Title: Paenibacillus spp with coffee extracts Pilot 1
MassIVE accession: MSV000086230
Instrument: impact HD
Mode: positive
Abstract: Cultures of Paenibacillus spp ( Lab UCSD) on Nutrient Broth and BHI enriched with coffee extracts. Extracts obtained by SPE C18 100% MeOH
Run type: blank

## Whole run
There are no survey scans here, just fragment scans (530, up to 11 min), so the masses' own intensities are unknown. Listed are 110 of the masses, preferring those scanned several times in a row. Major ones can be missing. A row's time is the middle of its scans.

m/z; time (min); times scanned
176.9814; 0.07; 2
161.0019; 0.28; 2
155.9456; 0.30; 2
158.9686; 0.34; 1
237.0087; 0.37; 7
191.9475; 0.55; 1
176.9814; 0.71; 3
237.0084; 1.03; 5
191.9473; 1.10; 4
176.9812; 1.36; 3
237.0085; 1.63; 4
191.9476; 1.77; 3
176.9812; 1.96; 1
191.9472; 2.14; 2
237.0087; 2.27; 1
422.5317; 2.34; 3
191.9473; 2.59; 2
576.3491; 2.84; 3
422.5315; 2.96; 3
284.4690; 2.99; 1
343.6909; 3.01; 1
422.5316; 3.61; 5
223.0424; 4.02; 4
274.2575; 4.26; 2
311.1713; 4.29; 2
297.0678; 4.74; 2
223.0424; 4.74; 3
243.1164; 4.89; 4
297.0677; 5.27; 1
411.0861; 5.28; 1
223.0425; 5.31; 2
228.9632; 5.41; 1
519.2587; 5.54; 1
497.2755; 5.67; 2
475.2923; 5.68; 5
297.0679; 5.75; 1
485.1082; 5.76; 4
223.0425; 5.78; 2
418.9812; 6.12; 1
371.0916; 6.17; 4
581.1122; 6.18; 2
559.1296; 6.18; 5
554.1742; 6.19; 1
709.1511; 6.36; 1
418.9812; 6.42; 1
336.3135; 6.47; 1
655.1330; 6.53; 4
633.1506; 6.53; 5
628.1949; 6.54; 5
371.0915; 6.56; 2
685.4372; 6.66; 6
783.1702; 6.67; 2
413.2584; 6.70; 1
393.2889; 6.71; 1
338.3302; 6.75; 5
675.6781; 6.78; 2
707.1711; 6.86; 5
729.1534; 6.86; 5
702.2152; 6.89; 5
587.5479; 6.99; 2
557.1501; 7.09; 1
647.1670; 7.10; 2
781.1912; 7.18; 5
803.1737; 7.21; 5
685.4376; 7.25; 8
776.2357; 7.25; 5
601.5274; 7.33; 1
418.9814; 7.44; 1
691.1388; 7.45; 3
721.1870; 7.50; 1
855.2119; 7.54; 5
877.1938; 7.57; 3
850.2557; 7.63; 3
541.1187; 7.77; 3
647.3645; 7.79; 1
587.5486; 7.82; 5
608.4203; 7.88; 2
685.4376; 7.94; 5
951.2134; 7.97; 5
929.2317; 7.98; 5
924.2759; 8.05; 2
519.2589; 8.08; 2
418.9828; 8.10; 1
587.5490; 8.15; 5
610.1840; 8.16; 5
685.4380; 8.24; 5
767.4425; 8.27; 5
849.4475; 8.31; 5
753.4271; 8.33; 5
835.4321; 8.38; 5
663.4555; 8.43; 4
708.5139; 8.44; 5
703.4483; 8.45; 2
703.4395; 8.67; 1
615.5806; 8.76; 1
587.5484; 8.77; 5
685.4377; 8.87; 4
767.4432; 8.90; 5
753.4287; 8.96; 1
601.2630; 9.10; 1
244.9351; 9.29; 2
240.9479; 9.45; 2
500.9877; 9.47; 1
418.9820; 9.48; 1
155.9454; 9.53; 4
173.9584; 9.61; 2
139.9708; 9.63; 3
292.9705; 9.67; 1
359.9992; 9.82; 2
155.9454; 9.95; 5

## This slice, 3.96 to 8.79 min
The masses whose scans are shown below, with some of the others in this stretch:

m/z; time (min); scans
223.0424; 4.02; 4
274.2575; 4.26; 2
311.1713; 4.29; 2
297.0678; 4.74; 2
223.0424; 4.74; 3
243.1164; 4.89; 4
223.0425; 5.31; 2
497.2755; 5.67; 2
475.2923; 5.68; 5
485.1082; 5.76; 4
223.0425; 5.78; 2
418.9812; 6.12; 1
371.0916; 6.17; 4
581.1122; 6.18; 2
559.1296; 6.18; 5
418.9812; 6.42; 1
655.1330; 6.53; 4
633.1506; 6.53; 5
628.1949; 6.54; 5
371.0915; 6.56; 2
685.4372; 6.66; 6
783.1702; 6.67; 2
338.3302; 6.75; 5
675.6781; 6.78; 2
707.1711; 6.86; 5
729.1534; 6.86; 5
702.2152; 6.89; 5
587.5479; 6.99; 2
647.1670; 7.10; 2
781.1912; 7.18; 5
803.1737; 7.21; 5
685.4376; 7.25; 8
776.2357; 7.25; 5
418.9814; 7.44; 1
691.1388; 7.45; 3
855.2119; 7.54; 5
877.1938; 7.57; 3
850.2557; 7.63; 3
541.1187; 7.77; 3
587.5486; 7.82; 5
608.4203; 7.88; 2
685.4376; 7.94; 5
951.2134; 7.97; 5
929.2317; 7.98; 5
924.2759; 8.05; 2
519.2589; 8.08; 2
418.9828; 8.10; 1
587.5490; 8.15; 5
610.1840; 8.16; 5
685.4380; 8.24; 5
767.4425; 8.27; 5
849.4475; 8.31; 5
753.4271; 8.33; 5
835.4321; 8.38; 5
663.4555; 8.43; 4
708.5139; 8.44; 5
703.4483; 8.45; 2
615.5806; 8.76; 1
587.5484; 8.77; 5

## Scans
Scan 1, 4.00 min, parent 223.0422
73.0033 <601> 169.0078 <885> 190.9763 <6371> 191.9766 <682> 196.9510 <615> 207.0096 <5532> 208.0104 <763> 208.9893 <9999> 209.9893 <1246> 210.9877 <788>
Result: Reads as inorganic or metal-containing ion. This scan alone may not settle the call.

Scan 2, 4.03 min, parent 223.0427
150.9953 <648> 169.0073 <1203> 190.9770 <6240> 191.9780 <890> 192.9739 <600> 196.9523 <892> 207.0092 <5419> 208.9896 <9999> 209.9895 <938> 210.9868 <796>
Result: Reads as inorganic or metal-containing ion. This scan alone may not settle the call.

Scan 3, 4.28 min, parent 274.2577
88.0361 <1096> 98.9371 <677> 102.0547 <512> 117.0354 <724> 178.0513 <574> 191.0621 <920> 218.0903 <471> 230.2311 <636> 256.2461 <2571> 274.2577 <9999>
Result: Losses from the precursor: H2O to 256.2461.

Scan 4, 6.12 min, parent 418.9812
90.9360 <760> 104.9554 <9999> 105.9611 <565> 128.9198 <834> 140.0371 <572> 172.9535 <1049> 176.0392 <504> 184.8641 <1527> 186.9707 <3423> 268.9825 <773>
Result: Reads as inorganic or metal-containing ion.

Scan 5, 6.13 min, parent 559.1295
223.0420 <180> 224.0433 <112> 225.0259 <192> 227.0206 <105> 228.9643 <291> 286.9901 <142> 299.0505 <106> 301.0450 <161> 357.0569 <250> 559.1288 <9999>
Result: Formula candidates: C17H28N4O15P+, score 0.09.

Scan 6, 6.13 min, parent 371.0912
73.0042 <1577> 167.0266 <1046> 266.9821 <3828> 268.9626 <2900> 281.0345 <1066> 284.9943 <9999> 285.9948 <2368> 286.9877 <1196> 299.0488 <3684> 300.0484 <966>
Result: Likely iron adduct ion: FeC14H23N2O6+. This scan alone may not settle the call.

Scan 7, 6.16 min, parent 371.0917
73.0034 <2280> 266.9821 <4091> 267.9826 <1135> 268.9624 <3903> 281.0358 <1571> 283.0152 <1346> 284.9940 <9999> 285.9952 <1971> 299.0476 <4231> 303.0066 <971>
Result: Likely iron adduct ion: FeC14H23N2O6+. This scan alone may not settle the call.

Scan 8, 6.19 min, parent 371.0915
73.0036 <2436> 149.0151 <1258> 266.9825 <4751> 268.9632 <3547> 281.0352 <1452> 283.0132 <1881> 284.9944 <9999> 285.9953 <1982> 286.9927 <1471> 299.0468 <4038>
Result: Likely iron adduct ion: FeC14H23N2O6+. This scan alone may not settle the call.

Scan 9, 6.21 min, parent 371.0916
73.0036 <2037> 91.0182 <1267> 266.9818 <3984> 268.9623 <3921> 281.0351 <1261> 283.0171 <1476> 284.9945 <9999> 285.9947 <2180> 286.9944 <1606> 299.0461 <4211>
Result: Likely iron adduct ion: FeC14H23N2O6+. This scan alone may not settle the call.

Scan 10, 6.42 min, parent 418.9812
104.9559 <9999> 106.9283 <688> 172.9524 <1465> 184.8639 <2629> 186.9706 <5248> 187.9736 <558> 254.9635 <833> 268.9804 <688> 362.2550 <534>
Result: Reads as inorganic or metal-containing ion.

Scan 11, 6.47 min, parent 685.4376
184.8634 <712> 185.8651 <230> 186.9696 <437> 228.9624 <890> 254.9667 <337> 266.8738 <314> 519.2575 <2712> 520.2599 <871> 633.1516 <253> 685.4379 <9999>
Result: Composition C42H63NaO4P+; not identified further. Another ion of the same compound would help confirm this.

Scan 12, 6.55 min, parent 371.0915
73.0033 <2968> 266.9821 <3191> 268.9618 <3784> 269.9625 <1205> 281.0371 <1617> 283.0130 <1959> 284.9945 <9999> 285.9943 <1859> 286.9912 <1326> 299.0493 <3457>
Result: Formula candidates: C15H19N2O7S+, score 0.38.

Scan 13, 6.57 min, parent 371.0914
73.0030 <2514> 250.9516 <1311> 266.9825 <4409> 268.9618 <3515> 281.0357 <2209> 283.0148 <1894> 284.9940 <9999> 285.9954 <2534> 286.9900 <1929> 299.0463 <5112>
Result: Formula candidates: C15H19N2O7S+, score 0.30.

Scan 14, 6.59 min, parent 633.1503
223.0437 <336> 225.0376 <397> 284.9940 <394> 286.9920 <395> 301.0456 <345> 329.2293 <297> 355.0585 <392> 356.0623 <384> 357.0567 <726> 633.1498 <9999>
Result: Unknown.

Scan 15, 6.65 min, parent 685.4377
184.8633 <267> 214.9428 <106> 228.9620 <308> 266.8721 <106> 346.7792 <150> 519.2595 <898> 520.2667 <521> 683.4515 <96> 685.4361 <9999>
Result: Tentative composition C42H63NaO4P+. Another ion of the same compound would help confirm this.

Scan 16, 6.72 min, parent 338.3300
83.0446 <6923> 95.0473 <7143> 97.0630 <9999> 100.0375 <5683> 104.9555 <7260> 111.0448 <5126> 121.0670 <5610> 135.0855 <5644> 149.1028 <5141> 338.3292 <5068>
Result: No annotation.

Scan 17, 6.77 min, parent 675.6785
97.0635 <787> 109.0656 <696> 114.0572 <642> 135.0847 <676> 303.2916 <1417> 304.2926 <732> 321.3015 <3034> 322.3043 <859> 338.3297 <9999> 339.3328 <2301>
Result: Formula candidates: C44H87N2O2+, score 0.12.

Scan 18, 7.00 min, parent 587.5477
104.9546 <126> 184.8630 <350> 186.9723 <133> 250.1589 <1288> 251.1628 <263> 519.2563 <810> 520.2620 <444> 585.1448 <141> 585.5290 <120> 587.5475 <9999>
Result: Reads as inorganic or metal-containing ion. This scan alone may not settle the call.

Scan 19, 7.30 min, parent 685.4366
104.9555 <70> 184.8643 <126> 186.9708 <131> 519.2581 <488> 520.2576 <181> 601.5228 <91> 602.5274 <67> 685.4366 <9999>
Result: Tentative composition C42H63NaO4P+. Another ion of the same compound would help confirm this.

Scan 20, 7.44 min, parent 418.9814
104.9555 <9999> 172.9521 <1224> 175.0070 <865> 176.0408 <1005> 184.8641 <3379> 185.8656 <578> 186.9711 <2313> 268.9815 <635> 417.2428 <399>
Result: Reads as inorganic or metal-containing ion.

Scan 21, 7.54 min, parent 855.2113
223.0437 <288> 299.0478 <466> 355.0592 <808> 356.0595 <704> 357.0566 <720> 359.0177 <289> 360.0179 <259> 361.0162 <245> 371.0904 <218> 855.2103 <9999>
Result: Tentative composition C42H40NaO18+. This scan alone may not settle the call.
Peak formulas, by exact mass: 223.0437 C7H11O8+ | 357.0566 C16H14NaO8+ | 361.0162 C14H10NaO10+ | 855.2103 C42H40NaO18+ (precursor)

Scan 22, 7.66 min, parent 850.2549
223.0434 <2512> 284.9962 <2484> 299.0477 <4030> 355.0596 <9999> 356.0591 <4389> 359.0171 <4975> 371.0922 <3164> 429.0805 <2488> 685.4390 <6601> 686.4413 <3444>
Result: Tentative composition C42H44NO18+. Another ion of the same compound would help confirm this.
Peak formulas, by exact mass: 284.9962 C6H7NO12+• | 356.0591 C11H16O13+• | 371.0922 C23H15O5+ | 429.0805 C21H17O10+

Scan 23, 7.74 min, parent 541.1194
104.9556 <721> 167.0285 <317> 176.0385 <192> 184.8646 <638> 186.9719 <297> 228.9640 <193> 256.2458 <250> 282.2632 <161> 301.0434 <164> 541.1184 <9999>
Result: Reads as inorganic or metal-containing ion. This scan alone may not settle the call.

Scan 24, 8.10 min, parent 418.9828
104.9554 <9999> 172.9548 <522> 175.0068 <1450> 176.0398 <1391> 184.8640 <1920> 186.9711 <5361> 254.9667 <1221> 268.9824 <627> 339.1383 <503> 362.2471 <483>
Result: Reads as inorganic or metal-containing ion.

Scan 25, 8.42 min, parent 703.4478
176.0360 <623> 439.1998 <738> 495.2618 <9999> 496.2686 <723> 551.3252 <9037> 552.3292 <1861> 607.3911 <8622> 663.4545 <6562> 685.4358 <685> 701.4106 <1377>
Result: Tentative composition C42H65NaO5P+.
Peak formulas, by exact mass: 439.1998 C24H33NaO4P+ | 495.2618 C28H41NaO4P+ | 551.3252 C32H49NaO4P+ loss of C10H16O | 685.4358 C42H63NaO4P+ loss of H2O

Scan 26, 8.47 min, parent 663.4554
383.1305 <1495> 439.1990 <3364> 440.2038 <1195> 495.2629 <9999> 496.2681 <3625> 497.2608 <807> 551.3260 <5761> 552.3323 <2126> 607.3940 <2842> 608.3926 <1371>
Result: Tentative composition C42H64O4P+. This spectrum alone may not be enough to confirm it.

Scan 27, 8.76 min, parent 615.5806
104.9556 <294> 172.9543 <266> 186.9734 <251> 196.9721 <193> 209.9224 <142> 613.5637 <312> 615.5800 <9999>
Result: Reads as inorganic or metal-containing ion.

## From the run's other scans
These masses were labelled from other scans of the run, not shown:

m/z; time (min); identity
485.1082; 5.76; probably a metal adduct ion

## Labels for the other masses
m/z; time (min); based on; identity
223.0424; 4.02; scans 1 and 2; probably an inorganic or metal-containing ion
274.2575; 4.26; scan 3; not assigned
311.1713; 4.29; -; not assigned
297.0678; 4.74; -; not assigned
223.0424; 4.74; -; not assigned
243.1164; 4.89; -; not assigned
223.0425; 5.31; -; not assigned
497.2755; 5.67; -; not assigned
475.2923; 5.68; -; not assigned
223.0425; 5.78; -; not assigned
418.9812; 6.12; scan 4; probably an inorganic or metal-containing ion
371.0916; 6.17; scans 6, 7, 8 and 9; probably an iron adduct ion
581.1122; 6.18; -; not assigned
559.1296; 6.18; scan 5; not assigned
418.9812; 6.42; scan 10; probably an inorganic or metal-containing ion
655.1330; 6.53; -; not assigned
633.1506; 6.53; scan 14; not assigned
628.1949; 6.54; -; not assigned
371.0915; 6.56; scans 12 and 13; not assigned
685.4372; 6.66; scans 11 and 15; probably C42H63NaO4P+
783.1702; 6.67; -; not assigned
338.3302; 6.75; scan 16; not assigned
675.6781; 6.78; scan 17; not assigned
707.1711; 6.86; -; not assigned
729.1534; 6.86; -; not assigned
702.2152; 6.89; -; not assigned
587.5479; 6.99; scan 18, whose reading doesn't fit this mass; not assigned
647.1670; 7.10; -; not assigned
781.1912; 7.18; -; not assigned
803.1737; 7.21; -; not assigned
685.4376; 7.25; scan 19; tentatively C42H63NaO4P+
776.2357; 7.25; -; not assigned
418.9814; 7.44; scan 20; probably an inorganic or metal-containing ion
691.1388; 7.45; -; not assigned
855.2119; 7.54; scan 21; tentatively C42H40NaO18+
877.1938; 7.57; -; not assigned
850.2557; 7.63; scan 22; tentatively C42H44NO18+
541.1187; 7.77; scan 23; probably an inorganic or metal-containing ion
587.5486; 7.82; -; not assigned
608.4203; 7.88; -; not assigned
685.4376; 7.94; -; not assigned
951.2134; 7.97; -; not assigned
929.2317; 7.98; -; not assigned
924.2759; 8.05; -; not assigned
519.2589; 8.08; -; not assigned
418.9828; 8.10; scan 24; probably an inorganic or metal-containing ion
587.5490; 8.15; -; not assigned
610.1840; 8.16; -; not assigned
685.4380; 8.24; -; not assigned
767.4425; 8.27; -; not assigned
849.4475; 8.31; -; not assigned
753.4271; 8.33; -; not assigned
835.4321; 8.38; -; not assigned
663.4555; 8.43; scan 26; tentatively C42H64O4P+
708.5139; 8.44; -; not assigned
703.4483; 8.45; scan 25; tentatively C42H65NaO5P+
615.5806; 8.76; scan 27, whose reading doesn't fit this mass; not assigned
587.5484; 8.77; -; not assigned